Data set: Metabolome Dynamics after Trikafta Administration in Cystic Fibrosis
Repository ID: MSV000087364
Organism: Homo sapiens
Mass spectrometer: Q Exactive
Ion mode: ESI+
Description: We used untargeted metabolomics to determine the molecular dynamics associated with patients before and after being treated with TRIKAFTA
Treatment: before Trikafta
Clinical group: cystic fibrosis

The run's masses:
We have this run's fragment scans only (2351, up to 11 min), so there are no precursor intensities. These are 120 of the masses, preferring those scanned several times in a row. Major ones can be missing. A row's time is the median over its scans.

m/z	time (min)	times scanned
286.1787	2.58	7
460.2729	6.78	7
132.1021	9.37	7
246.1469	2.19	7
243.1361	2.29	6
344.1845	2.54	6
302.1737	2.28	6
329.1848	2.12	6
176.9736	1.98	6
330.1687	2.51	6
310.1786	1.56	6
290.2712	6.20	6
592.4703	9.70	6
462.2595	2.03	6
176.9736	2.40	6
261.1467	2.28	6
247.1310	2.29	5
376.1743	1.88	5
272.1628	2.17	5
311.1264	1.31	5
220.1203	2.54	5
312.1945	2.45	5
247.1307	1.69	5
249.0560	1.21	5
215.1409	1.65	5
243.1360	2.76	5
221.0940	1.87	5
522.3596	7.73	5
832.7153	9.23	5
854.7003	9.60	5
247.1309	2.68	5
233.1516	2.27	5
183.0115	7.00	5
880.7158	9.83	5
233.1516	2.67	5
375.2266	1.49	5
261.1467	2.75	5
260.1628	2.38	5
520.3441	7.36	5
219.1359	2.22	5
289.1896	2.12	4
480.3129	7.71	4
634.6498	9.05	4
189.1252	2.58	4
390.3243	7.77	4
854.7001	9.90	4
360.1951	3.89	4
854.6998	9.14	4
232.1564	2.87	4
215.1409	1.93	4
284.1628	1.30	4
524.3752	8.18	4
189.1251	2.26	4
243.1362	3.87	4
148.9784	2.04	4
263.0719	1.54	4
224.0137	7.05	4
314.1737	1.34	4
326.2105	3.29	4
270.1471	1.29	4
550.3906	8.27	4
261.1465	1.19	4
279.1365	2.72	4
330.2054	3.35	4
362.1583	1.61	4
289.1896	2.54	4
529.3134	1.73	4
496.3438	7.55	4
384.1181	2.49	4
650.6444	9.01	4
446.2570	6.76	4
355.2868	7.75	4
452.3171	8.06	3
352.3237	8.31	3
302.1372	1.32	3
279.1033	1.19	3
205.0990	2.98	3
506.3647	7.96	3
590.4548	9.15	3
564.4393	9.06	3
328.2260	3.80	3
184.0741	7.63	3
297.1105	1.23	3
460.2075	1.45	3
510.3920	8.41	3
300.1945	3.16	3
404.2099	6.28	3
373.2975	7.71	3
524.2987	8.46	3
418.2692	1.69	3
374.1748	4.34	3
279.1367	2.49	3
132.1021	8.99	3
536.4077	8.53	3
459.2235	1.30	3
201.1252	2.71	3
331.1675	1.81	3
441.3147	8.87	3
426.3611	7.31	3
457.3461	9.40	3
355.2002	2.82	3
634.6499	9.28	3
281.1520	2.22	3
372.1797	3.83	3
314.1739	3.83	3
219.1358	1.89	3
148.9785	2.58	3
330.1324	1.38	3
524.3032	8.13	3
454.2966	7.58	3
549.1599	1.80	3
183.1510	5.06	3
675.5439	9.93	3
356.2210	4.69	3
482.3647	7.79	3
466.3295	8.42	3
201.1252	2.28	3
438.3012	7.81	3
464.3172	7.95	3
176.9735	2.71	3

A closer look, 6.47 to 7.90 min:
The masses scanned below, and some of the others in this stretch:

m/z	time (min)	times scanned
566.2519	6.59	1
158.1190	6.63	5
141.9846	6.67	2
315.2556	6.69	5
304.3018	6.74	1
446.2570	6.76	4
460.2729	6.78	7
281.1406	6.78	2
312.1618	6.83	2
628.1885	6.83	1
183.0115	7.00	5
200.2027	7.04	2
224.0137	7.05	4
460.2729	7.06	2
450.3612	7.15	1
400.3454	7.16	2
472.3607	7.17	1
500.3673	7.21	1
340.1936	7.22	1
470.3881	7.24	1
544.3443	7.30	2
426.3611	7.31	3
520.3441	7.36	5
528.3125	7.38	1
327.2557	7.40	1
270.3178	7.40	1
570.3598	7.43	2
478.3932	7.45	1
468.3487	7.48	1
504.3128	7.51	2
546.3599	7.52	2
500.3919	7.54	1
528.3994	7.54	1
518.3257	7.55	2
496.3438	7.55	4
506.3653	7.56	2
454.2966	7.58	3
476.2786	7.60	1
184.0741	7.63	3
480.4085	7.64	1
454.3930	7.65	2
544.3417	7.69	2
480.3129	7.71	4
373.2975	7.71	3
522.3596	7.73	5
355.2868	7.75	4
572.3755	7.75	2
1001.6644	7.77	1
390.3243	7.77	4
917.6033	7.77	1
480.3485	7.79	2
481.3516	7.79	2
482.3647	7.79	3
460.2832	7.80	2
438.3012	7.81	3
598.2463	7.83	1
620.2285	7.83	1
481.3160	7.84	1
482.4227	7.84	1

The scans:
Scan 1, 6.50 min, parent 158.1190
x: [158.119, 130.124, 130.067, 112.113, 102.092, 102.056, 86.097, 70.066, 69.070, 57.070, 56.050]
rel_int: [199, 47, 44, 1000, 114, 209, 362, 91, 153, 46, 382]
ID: C8H16NO2+; most likely C8H15NO2 as [M+H]+. No structure assigned. Estimated probability 0.86.
Fragment ions: 56.050 = C3H6N+ (C5H10O2 lost) | 57.070 = C4H9+ (C4H7NO2 lost) | 69.070 = C5H9+ (C3H7NO2 lost) | 70.066 = C4H8N+ (C4H8O2 lost) | 86.097 = C5H12N+ (C3H4O2 lost) | 102.056 = C4H8NO2+ (C4H8 lost) | 102.092 = C5H12NO+ (C3H4O lost) | 112.113 = C7H14N+ (CH2O2 lost) | 130.124 = C7H16NO+ (CO lost) | 158.119 = precursor
Structure candidates for C8H15NO2 [M+H]+, most likely first: 2-(ethenylamino)-4-methylpentanoic acid, C=CNC(CC(C)C)C(=O)O 0.13 | 2-methyl-4-(2-methylpropyl)-1,3-oxazolidin-5-one, CC(C)CC1NC(C)OC1=O 0.04 | other 0.83

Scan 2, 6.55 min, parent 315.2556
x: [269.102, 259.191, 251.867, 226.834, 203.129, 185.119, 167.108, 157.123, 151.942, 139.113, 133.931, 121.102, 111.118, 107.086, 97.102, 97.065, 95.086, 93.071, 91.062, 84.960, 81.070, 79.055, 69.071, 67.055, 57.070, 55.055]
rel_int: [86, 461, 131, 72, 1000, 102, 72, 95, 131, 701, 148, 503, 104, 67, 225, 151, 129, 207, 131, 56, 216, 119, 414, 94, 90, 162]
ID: Neutral formula C18H34O4 ([M+H]+); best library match Dibutyl sebacate, SMILES CCCCOC(=O)CCCCCCCCC(=O)OCCCC. Regioisomers cannot be ruled out by MS2.
Fragment ions: 55.055 = C4H7+ | 57.070 = C4H9+ (piece *CCCC) | 67.055 = C5H7+ | 69.071 = C5H9+ | 79.055 = C6H7+ | 81.070 = C6H9+ | 93.071 = C7H9+ | 95.086 = C7H11+ | 97.065 = C6H9O+ | 97.102 = C7H13+ | 107.086 = C8H11+ | 111.118 = C8H15+ | 121.102 = C9H13+ | 139.113 = C9H15O+ (C9H20O3 lost) | 157.123 = C9H17O2+ (piece *CCCCC(=O)OCCCC) | 167.108 = C10H15O2+ | 185.119 = C10H17O3+ (C8H18O lost) | 203.129 = C10H19O4+ (C8H16 lost) | 259.191 = C14H27O4+ (piece *OC(=O)CCCCCCCCC(=O)OCCCC)

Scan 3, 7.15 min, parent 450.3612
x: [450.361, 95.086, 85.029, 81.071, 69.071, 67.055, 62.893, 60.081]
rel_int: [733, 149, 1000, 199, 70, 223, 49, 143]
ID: Ion formula C27H48NO4+; adduct and structure open. Estimated probability 1.00. Class: Fatty Acyls.
Fragment ions: 60.081 = C3H10N+ | 67.055 = C5H7+ | 69.071 = C5H9+ | 81.071 = C6H9+ | 85.029 = C4H5O2+ | 95.086 = C7H11+ | 450.361 = precursor

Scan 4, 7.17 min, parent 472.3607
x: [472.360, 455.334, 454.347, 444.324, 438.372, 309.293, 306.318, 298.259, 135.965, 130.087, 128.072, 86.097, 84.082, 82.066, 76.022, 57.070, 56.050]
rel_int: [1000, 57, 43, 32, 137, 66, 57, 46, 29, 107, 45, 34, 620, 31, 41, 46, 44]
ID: Formula C25H49N3O3S ([M+H]+), rings plus double bonds: 3. No structure assigned.
Fragment ions: 56.050 = C3H6N+ | 57.070 = C4H9+ | 76.022 = C2H6NS+ | 82.066 = C5H8N+ | 84.082 = C5H10N+ | 86.097 = C5H12N+ | 128.072 = C6H10NO2+ | 130.087 = C6H12NO2+ | 298.259 = C18H36NS+ (C7H14N2O3 lost) | 306.318 = C21H40N+ (C4H10N2O3S lost) | 309.293 = C19H37N2O+ (C6H13NO2S lost) | 438.372 = C25H48N3O3+ (H2S lost) | 455.334 = C25H47N2O3S+ (NH3 lost) | 472.360 = precursor

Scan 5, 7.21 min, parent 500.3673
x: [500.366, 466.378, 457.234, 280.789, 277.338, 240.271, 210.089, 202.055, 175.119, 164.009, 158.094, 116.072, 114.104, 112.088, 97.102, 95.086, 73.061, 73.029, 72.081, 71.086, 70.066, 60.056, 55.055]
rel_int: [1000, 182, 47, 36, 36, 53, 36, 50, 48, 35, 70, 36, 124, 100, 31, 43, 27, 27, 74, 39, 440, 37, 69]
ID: Losses from the precursor: H2S to 466.378. Low-mass fragments fit 158.094 C6H12N3O2+, 116.072 C5H10NO2+, 114.104 C5H12N3+, 112.088 C5H10N3+, 97.102 C7H13+, 95.086 C7H11+, 73.029 C3H5O2+, 72.081 C4H10N+, 71.086 C5H11+, 70.066 C4H8N+, 55.055 C4H7+.

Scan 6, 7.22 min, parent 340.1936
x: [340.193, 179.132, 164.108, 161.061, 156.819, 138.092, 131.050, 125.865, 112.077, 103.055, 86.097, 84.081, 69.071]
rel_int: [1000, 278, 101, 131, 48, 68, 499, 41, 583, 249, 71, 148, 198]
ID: Ion formula C21H26NO3+; adduct and structure open. Estimated probability 0.99. Class: Benzodioxoles.
Fragment ions: 69.071 = C5H9+ | 84.081 = C5H10N+ | 86.097 = C5H12N+ | 103.055 = C8H7+ | 112.077 = C6H10NO+ | 131.050 = C9H7O+ | 138.092 = C8H12NO+ | 161.061 = C10H9O2+ (C11H17NO lost) | 164.108 = C10H14NO+ (C11H12O2 lost) | 179.132 = C11H17NO+• | 340.193 = precursor

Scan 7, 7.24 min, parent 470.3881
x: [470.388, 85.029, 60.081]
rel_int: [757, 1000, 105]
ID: Fragments are those of a acylcarnitine. Mass fits CAR 20:1;O, C27H51NO5, as [M+H]+. The places of the oxygens and of any double bond are not determined.
Fragment ions: 60.081 = C3H10N+ | 85.029 = C4H5O2+ | 470.388 = precursor

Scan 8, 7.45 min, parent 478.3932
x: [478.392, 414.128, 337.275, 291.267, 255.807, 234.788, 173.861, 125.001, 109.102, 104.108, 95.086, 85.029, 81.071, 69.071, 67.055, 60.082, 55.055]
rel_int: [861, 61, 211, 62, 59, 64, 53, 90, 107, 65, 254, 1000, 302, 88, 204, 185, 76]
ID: Ion formula C29H52NO4+; adduct and structure open. Estimated probability 1.00.
Fragment ions: 55.055 = C4H7+ | 60.082 = C3H10N+ | 67.055 = C5H7+ | 69.071 = C5H9+ | 81.071 = C6H9+ | 85.029 = C4H5O2+ | 95.086 = C7H11+ | 104.108 = C5H14NO+ | 109.102 = C8H13+ | 478.392 = precursor

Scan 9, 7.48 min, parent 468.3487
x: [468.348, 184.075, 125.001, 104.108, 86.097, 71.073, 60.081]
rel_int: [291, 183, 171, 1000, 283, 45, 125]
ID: Ion formula C23H51NO6P+; adduct and structure open. Estimated probability 1.00. Class: Glycerophospholipids. May be an in-source fragment.
Fragment ions: 60.081 = C3H10N+ | 86.097 = C5H12N+ | 104.108 = C5H14NO+ | 125.001 = C2H6O4P+ | 184.075 = C5H15NO4P+ | 468.348 = precursor

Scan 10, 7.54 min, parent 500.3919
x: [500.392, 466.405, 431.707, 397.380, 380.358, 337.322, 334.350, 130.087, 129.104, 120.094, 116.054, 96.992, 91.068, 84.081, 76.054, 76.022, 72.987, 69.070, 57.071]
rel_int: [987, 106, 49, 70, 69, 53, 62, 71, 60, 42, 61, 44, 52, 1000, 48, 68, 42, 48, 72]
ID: Losses from the precursor: H2S to 466.405. Low-mass fragments fit 130.087 C6H12NO2+, 129.104 C6H13N2O+, 84.081 C5H10N+, 57.071 C4H9+.

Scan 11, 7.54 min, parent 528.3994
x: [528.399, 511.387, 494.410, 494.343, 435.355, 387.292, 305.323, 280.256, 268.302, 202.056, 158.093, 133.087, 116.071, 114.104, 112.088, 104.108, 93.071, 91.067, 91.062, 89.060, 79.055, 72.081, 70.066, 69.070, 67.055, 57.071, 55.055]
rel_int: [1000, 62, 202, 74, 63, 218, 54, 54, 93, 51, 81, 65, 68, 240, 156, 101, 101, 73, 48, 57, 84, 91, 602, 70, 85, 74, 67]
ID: Losses from the precursor: H2S to 494.410. Low-mass fragments fit 158.093 C6H12N3O2+, 133.087 C6H13O3+, 116.071 C5H10NO2+, 114.104 C5H12N3+, 112.088 C5H10N3+, 104.108 C5H14NO+, 93.071 C7H9+, 89.060 C4H9O2+, 79.055 C6H7+, 72.081 C4H10N+, 70.066 C4H8N+, 69.070 C5H9+, 67.055 C5H7+, 57.071 C4H9+, 55.055 C4H7+.

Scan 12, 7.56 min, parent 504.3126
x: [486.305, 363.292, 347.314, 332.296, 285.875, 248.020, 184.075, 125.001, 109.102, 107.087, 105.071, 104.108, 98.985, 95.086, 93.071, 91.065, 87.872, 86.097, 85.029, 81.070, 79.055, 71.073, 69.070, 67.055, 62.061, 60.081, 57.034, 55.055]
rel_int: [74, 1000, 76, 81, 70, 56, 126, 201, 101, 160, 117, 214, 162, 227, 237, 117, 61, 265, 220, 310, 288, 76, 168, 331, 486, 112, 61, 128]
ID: Ion formula C25H47NO7P+; adduct and structure open. Estimated probability 1.00. Class: Glycerophospholipids.
Fragment ions: 55.055 = C4H7+ | 57.034 = C3H5O+ | 60.081 = C3H10N+ | 62.061 = C2H8NO+ | 67.055 = C5H7+ | 69.070 = C5H9+ | 79.055 = C6H7+ | 81.070 = C6H9+ | 85.029 = C4H5O2+ | 86.097 = C5H12N+ | 93.071 = C7H9+ | 95.086 = C7H11+ | 98.985 = H4O4P+ | 104.108 = C5H14NO+ | 105.071 = C8H9+ | 107.087 = C8H11+ | 109.102 = C8H13+ | 125.001 = C2H6O4P+ | 184.075 = C5H15NO4P+ | 363.292 = C23H39O3+ (C2H8NO4P lost)

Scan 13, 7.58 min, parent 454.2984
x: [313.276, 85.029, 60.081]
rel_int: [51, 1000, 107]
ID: Probably LPE 16:0, C21H44NO7P, as [M+H]+. This scan alone may not settle the call. Estimated probability 0.76.
Fragment ions: 60.081 = C3H10N+ | 85.029 = C4H5O2+ | 313.276 = C19H37O3+ (C2H8NO4P lost)

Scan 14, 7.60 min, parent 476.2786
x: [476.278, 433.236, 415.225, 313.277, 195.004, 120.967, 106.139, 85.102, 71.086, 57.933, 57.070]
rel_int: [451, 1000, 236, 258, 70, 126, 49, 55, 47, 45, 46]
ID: Elutes with scan 13, and the two masses fit one molecule, C21H44NO7P, as [M+H]+ there and [M+Na]+ here. A weak lead: LPE 16:0, C21H44NO7P, [M+Na]+. Estimated probability 0.59.
Fragment ions: 57.070 = C4H9+ | 71.086 = C5H11+ | 85.102 = C6H13+ | 195.004 = C3H9NaO6P+ | 313.277 = C19H37O3+ (C2H7NNaO4P lost) | 415.225 = C19H37NaO6P+ (C2H7NO lost) | 433.236 = C19H39NaO7P+ (C2H5N lost) | 476.278 = precursor

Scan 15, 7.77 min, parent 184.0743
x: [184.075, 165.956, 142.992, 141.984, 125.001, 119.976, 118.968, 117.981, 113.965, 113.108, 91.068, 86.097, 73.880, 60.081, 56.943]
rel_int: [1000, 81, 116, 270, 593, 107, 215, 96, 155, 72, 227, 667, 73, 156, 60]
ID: Ion formula probably C5H15NO4P+. May be an in-source fragment. Estimated probability 0.86.
Fragment ions: 60.081 = C3H10N+ (C2H5O4P lost) | 86.097 = C5H12N+ (H3PO4 lost) | 125.001 = C2H6O4P+ (C3H9N lost) | 184.075 = precursor

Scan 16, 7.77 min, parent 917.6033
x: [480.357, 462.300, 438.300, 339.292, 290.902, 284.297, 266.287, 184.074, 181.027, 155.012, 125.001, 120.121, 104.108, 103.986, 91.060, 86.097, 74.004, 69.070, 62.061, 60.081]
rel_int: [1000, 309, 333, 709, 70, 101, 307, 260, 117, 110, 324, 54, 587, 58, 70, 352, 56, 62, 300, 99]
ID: Low-mass fragments fit 104.108 C5H14NO+, 86.097 C5H12N+, 69.070 C5H9+, 62.061 C2H8NO+, 60.081 C3H10N+.

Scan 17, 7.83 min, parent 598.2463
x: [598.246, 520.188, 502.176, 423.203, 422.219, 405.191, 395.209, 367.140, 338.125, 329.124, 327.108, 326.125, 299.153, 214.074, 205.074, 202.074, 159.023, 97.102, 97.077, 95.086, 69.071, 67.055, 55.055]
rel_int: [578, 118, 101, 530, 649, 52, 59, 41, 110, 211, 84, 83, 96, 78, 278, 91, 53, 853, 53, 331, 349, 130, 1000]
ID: Elexacaftor, C26H34F3N7O4S, [M+H]+, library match (level 2). SMILES Cc1nn(C)cc1S(=O)(=O)NC(=O)c1ccc(-n2ccc(OCC(C)(C)C(F)(F)F)n2)nc1N1CC(C)CC1(C)C No standard was run, so an isomer is possible.
Fragment ions: 55.055 = C4H7+ | 67.055 = C5H7+ | 69.071 = C5H9+ | 95.086 = C7H11+ | 97.077 = C5H9N2+ (piece *c1cn(C)nc1C) | 97.102 = C7H13+ | 598.246 = precursor

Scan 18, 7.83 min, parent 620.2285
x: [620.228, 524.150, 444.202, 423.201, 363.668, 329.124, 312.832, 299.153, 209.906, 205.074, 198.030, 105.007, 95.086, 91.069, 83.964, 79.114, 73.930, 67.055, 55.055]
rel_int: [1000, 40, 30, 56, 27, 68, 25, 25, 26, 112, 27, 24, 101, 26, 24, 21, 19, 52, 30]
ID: Comes out with scan 17, and together they fit one molecule, C26H34F3N7O4S, as [M+H]+ there and [M+Na]+ here. [M+Na]+ of C26H34F3N7O4S: Elexacaftor, Cc1nn(C)cc1S(=O)(=O)NC(=O)c1ccc(-n2ccc(OCC(C)(C)C(F)(F)F)n2)nc1N1CC(C)CC1(C)C, or an isomer much like it. Estimated probability 0.95. Class: Pyridines and derivatives.
Fragment ions: 55.055 = C4H7+ | 67.055 = C5H7+ | 95.086 = C7H11+ | 105.007 = C3H2N2NaO+ | 620.228 = precursor
Structure candidates for C26H34F3N7O4S [M+Na]+, most likely first: Elexacaftor, Cc1nn(C)cc1S(=O)(=O)NC(=O)c1ccc(-n2ccc(OCC(C)(C)C(F)(F)F)n2)nc1N1CC(C)CC1(C)C 0.48 | other 0.52

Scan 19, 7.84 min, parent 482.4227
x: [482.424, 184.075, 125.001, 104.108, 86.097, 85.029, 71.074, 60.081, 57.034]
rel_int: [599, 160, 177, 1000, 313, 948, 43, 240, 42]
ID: [M+H]+ of CAR 22:1, C29H55NO4 (rule-based lipid annotation). Double-bond position and branching are not determined.
Fragment ions: 57.034 = C3H5O+ | 60.081 = C3H10N+ | 85.029 = C4H5O2+ | 86.097 = C5H12N+ | 104.108 = C5H14NO+ | 482.424 = precursor

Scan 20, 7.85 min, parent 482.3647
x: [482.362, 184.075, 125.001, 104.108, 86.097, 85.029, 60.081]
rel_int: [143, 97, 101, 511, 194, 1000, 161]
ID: Ion formula C24H53NO6P+; adduct and structure open. Estimated probability 1.00. Class: Glycerophospholipids.
Fragment ions: 60.081 = C3H10N+ | 85.029 = C4H5O2+ | 86.097 = C5H12N+ | 104.108 = C5H14NO+ | 125.001 = C2H6O4P+ | 184.075 = C5H15NO4P+ | 482.362 = precursor

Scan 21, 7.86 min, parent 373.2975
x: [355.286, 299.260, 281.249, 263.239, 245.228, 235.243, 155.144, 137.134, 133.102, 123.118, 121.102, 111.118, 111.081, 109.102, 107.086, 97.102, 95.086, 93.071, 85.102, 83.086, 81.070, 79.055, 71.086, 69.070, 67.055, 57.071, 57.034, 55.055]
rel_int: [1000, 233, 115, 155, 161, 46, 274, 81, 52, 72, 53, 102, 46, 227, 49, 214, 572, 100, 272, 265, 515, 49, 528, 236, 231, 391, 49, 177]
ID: Lipid MG 18:1;O (C21H40O5, [M+H]+); chains and positions are not fixed. Estimated probability 0.91.
Fragment ions: 55.055 = C4H7+ | 57.034 = C3H5O+ | 57.071 = C4H9+ | 67.055 = C5H7+ | 69.070 = C5H9+ | 71.086 = C5H11+ | 79.055 = C6H7+ | 81.070 = C6H9+ | 83.086 = C6H11+ | 85.102 = C6H13+ | 93.071 = C7H9+ | 95.086 = C7H11+ | 97.102 = C7H13+ | 107.086 = C8H11+ | 109.102 = C8H13+ | 111.081 = C7H11O+ | 111.118 = C8H15+ | 121.102 = C9H13+ | 123.118 = C9H15+ | 133.102 = C10H13+ | 137.134 = C10H17+ | 155.144 = C10H19O+ | 235.243 = C17H31+ (C4H10O5 lost) | 245.228 = C18H29+ | 263.239 = C18H31O+ | 281.249 = C18H33O2+ (C3H8O3 lost) | 299.260 = C18H35O3+ (C3H6O2 lost) | 355.286 = C21H39O4+ (H2O lost)

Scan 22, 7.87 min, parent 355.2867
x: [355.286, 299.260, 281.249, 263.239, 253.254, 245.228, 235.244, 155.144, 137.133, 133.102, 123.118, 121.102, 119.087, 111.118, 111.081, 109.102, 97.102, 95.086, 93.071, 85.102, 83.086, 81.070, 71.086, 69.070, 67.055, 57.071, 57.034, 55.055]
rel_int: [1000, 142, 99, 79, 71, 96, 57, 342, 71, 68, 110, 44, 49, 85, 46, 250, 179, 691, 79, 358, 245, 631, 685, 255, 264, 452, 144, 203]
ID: Comes out with scan 21, and together they fit one molecule, C21H40O5, as [M+H]+ there and [M+H-H2O]+ here. The ion is then C21H39O4+.
Fragment ions: 55.055 = C4H7+ | 57.034 = C3H5O+ | 57.071 = C4H9+ | 67.055 = C5H7+ | 69.070 = C5H9+ | 71.086 = C5H11+ | 81.070 = C6H9+ | 83.086 = C6H11+ | 85.102 = C6H13+ | 93.071 = C7H9+ | 95.086 = C7H11+ | 97.102 = C7H13+ | 109.102 = C8H13+ | 111.081 = C7H11O+ | 111.118 = C8H15+ | 121.102 = C9H13+ | 123.118 = C9H15+ | 137.133 = C10H17+ | 155.144 = C10H19O+ | 263.239 = C18H31O+ (C3H8O3 lost) | 299.260 = C18H35O3+ (C3H4O lost) | 355.286 = precursor

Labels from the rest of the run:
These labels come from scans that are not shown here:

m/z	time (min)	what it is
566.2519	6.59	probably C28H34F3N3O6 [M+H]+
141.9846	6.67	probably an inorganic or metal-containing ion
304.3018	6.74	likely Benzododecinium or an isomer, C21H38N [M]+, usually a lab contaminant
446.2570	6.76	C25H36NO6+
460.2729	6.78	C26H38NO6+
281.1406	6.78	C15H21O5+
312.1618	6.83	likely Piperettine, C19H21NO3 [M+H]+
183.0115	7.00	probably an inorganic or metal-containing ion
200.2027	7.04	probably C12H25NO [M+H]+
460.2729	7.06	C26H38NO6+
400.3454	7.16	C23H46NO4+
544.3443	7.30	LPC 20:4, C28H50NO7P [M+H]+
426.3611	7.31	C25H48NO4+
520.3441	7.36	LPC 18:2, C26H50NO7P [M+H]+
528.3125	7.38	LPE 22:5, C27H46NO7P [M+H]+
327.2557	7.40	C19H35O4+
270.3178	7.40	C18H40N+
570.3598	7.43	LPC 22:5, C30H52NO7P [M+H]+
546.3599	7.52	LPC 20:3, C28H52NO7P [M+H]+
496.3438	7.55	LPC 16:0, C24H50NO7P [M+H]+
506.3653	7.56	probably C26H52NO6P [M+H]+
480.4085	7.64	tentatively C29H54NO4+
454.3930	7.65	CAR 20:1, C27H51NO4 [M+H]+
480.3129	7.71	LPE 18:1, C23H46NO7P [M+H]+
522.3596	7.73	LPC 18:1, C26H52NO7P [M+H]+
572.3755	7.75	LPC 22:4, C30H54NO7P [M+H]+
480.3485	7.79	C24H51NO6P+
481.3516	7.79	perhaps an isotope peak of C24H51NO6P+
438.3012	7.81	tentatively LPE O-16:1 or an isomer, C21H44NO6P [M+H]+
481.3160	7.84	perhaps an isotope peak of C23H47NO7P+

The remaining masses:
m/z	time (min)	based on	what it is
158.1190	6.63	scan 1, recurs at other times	probably C8H15NO2 [M+H]+ (perhaps background, or a peak's tail)
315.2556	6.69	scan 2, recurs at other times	putatively Dibutyl sebacate, C18H34O4 [M+H]+, usually a lab contaminant (perhaps background, or a peak's tail)
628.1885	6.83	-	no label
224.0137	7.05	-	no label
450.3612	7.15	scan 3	C27H48NO4+
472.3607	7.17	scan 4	probably C25H49N3O3S [M+H]+
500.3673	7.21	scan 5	no label
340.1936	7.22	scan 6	C21H26NO3+
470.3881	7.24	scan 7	CAR 20:1;O, C27H51NO5 [M+H]+
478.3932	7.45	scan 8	C29H52NO4+
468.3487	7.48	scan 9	C23H51NO6P+
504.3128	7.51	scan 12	C25H47NO7P+
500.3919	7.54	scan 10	no label
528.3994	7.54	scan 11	no label
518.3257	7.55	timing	probably [M+Na]+ of the molecule that gives 496.3438 (LPC 16:0)
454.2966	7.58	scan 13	likely LPE 16:0, C21H44NO7P [M+H]+
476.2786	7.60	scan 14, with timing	probably [M+Na]+ of the molecule that gives 454.2966 (likely LPE 16:0)
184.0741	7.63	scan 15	tentatively C5H15NO4P+
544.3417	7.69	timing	probably [M+Na]+ of the molecule that gives 522.3596 (LPC 18:1)
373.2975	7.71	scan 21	MG 18:1;O, C21H40O5 [M+H]+
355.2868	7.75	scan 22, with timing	probably [M+H-H2O]+ of the molecule that gives 373.2975 (MG 18:1;O)
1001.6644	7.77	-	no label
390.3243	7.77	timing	probably [M+NH4]+ of the molecule that gives 373.2975 (MG 18:1;O)
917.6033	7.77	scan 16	no label
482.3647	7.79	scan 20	C24H53NO6P+
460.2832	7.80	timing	probably [M+Na]+ of the molecule that gives 438.3012 (tentatively LPE O-16:1 or an isomer)
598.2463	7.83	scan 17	putatively Elexacaftor, C26H34F3N7O4S [M+H]+
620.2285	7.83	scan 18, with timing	probably [M+Na]+ of the molecule that gives 598.2463 (putatively Elexacaftor)
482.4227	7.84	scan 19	CAR 22:1, C29H55NO4 [M+H]+

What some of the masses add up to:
- At 7.55 min, 2 masses probably come from one molecule, LPC 16:0 (C24H50NO7P): 496.3438 [M+H]+ and 518.3257 [M+Na]+.
- At 7.58 min, 2 masses probably come from one molecule, likely LPE 16:0 (C21H44NO7P): 454.2966 [M+H]+ and 476.2786 [M+Na]+.
- At 7.71 min, 3 masses probably come from one molecule, MG 18:1;O (C21H40O5): 373.2975 [M+H]+, 390.3243 [M+NH4]+ and 355.2868 [M+H-H2O]+.
- At 7.73 min, 2 masses probably come from one molecule, LPC 18:1 (C26H52NO7P): 522.3596 [M+H]+ and 544.3417 [M+Na]+.
- At 7.81 min, 2 masses probably come from one molecule, tentatively LPE O-16:1 or an isomer (C21H44NO6P): 438.3012 [M+H]+ and 460.2832 [M+Na]+.
- At 7.83 min, 2 masses probably come from one molecule, putatively Elexacaftor (C26H34F3N7O4S): 598.2463 [M+H]+ and 620.2285 [M+Na]+.